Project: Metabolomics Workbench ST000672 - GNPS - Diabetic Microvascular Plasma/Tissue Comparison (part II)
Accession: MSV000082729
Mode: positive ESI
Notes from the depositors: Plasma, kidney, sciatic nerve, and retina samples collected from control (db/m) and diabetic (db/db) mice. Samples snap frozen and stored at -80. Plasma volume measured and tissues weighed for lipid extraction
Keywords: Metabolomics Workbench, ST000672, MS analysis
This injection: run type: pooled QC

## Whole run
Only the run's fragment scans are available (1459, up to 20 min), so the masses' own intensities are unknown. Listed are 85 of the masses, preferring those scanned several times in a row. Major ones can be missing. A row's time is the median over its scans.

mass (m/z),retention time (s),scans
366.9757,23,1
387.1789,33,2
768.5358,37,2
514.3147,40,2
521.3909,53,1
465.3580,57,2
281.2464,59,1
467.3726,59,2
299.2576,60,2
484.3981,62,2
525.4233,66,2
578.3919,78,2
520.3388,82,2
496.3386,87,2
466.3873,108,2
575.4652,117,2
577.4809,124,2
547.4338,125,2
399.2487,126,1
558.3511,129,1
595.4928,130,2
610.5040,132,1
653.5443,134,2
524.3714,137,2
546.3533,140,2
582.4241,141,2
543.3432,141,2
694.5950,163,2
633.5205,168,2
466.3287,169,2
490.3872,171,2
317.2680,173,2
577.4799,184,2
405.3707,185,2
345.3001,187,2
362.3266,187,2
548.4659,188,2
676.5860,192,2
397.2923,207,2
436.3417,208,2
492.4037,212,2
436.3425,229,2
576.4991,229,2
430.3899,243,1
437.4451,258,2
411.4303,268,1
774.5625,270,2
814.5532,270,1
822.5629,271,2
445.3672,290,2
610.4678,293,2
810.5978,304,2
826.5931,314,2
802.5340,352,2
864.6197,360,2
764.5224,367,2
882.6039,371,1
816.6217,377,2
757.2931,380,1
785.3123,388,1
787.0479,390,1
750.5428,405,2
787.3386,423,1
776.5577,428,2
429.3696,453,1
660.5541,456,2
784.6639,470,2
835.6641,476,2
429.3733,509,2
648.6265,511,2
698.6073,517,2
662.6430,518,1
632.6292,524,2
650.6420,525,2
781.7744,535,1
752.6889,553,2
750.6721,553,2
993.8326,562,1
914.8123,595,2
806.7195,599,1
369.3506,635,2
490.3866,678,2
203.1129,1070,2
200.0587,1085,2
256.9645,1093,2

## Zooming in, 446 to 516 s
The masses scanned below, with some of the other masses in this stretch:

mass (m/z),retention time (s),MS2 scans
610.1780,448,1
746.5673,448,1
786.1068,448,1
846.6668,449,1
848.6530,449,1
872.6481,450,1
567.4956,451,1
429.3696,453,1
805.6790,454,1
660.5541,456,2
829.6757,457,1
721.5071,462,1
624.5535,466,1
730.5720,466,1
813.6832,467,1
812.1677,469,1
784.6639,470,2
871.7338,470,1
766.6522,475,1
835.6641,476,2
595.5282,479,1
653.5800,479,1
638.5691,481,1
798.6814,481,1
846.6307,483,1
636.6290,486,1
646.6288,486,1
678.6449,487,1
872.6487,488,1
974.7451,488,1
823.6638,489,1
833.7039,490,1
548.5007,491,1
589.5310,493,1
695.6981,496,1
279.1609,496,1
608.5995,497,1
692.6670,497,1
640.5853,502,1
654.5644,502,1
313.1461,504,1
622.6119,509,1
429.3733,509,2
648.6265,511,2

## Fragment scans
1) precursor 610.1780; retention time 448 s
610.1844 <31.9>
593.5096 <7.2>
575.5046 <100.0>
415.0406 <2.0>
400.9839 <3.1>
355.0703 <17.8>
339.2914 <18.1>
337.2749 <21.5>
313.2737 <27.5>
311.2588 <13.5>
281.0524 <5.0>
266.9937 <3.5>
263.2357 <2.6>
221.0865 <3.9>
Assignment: Reads as siloxane background ion.

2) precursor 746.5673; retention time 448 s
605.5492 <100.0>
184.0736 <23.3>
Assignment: Composition C41H81NO8P+; not identified further.
Peak assignments: 184.0736 C5H15NO4P+; 605.5492 C39H73O4+

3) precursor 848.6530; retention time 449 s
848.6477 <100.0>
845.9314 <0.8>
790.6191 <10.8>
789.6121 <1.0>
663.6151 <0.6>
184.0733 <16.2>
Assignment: Level 3: PC O-42:6 | C50H90NO7P | [M+H]+. Sum composition; the individual chains are not resolved.
Peak assignments: 184.0733 C5H15NO4P+; 789.6121 C48H86O6P+ (C2H5NO lost); 848.6477 precursor

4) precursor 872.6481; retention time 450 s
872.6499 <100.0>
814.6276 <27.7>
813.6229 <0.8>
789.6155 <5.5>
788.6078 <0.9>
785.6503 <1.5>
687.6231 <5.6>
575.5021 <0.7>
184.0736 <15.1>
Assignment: Lipid: PC O-44:8 (C52H90NO7P, [M+H]+).
Peak assignments: 184.0736 C5H15NO4P+; 789.6155 C48H86O6P+ (C4H5NO lost); 814.6276 C50H87O6P+•; 872.6499 precursor

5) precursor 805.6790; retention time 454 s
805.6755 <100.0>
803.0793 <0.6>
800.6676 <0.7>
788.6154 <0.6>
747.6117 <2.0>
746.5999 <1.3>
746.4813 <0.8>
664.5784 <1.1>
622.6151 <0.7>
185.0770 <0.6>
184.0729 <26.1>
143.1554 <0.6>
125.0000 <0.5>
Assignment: Tentative composition C45H94N2O7P+.
Peak assignments: 184.0729 C5H15NO4P+; 805.6755 precursor

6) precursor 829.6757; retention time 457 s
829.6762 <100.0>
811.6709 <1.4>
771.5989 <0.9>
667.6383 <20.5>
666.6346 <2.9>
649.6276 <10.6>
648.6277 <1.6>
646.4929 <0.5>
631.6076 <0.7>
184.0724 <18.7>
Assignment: A weak lead: SM 42:2;O3, C47H93N2O7P, [M+H]+.
Peak assignments: 184.0724 C5H15NO4P+; 648.6277 C42H82NO3+; 771.5989 C43H84N2O7P+ (C4H10 lost); 811.6709 C47H92N2O6P+ (H2O lost); 829.6762 precursor

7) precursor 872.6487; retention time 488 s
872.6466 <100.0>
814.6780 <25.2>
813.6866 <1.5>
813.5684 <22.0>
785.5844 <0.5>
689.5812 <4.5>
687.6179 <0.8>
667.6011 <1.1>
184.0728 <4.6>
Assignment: Composition C50H92NNaO7P+; not identified further.

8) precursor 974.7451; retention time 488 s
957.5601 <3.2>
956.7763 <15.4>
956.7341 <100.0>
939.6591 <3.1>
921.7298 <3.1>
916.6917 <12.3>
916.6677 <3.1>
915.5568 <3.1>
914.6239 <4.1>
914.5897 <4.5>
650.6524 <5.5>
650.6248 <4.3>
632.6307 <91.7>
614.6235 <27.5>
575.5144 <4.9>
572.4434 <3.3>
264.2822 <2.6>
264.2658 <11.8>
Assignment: Composition C54H104NO13+; not identified further. A better scan would help confirm this.

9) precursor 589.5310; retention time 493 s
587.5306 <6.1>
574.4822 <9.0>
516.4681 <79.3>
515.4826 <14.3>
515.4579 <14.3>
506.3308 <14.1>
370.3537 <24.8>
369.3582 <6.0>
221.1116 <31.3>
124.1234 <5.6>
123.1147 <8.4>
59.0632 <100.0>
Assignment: Tentative composition C37H69N2O3+. This ion alone may not settle the call.

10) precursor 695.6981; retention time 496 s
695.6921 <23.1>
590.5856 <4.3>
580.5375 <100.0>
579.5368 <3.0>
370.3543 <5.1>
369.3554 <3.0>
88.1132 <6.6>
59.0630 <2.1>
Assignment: Reads as inorganic or metal-containing ion.

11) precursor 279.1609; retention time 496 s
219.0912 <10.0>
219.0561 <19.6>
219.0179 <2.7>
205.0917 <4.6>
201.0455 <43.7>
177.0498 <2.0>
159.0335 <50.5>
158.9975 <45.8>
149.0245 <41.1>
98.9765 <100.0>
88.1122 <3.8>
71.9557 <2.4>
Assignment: Reads as calcium adduct ion (CaC10H27N2O4+).

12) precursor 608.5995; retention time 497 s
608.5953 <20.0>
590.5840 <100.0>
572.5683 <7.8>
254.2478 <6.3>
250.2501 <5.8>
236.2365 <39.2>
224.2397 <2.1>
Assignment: Tentative composition C39H78NO3+. This ion alone may not settle the call.

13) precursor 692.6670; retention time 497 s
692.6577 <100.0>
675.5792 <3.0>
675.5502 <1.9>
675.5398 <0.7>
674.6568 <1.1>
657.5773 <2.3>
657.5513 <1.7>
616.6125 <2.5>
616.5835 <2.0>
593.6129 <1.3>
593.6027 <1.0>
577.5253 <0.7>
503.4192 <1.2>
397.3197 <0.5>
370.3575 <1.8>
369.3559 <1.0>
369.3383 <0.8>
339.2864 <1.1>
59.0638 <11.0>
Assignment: Reads as inorganic or metal-containing ion. A better scan would help confirm this.

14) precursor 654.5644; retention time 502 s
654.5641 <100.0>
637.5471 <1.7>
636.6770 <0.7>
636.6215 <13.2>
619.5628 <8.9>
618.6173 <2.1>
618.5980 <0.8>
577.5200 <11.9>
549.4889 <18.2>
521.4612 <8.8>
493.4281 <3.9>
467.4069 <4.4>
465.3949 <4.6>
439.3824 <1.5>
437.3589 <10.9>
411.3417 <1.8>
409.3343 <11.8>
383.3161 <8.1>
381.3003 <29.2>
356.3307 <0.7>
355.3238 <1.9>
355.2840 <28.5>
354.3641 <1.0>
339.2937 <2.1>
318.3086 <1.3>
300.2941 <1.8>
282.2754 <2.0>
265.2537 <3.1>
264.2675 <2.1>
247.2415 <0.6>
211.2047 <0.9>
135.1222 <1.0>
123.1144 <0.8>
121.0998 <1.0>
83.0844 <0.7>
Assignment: Tentative composition C39H76NO6+.
Peak assignments: 264.2675 C18H34N+; 265.2537 C18H33O+; 355.2840 C21H39O4+; 381.3003 C23H41O4+; 383.3161 C23H43O4+; 409.3343 C25H45O4+; 465.3949 C29H53O4+; 493.4281 C31H57O4+; 521.4612 C36H59NO+•; 549.4889 C35H65O4+; 577.5200 C37H69O4+ (C2H7NO2 lost); 654.5641 precursor

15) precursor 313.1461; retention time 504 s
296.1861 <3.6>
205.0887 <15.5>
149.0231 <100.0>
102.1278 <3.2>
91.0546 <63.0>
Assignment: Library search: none. Candidate ion formulas, none certain: C16H25O4S+, score 0.36. By mass alone: 91.0546 C7H7+.

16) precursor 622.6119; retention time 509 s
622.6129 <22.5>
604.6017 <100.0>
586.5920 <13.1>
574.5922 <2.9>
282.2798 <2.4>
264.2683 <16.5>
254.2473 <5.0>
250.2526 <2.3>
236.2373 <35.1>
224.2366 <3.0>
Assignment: A weak lead: Cer 40:1;O2, C40H79NO3, [M+H]+.
Peak assignments: 236.2373 C16H30N+; 254.2473 C16H32NO+; 264.2683 C18H34N+; 586.5920 C40H76NO+ (2 H2O lost); 604.6017 C40H78NO2+ (H2O lost); 622.6129 precursor

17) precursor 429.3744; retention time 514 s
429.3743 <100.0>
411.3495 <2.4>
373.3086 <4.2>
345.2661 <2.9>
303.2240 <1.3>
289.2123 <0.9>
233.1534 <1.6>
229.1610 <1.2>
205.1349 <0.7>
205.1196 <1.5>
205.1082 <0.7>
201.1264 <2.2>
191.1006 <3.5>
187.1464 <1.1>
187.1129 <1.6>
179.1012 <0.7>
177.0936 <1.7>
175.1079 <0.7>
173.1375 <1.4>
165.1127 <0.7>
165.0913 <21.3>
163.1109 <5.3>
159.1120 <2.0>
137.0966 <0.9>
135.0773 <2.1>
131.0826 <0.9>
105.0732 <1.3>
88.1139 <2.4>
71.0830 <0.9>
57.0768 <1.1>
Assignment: Tentative composition C29H49O2+. A better scan would help confirm this.
Peak assignments: 137.0966 C9H13O+; 165.0913 C10H13O2+; 187.1129 C13H15O+; 233.1534 C15H21O2+; 373.3086 C25H41O2+ (C4H8 lost); 429.3743 precursor

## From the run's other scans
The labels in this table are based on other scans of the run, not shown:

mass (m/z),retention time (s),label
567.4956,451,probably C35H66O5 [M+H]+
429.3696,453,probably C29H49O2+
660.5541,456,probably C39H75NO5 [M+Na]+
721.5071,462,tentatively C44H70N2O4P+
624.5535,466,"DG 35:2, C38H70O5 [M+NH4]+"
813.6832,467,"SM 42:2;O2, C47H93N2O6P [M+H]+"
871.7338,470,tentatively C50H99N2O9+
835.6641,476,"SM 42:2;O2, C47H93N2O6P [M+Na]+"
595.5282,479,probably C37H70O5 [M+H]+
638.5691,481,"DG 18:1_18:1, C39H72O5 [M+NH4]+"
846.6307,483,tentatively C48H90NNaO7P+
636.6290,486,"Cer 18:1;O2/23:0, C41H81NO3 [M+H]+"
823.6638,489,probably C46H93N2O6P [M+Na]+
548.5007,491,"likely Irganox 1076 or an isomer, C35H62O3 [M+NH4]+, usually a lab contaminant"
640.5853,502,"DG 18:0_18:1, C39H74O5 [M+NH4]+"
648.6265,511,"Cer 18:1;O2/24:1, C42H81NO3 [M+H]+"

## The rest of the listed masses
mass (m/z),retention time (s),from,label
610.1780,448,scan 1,probably a siloxane background ion
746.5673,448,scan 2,C41H81NO8P+
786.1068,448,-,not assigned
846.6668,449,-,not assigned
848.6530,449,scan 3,"PC O-42:6, C50H90NO7P [M+H]+"
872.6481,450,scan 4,"PC O-44:8, C52H90NO7P [M+H]+"
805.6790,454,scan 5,tentatively C45H94N2O7P+
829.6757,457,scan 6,"tentatively SM 42:2;O3, C47H93N2O7P [M+H]+"
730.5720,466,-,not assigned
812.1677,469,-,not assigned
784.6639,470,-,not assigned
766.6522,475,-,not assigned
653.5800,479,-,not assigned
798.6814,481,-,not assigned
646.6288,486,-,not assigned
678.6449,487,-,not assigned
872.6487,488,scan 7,probably C50H92NNaO7P+
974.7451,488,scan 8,probably C54H104NO13+
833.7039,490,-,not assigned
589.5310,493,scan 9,tentatively C37H69N2O3+
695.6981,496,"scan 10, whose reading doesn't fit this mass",not assigned
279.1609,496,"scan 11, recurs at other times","probably a calcium adduct ion (perhaps background, or a peak's tail)"
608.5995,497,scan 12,tentatively C39H78NO3+
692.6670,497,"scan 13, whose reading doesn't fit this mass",not assigned
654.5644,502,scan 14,tentatively C39H76NO6+
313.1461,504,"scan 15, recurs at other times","not assigned (perhaps background, or a peak's tail)"
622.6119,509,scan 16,"tentatively Cer 40:1;O2, C40H79NO3 [M+H]+"
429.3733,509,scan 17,tentatively C29H49O2+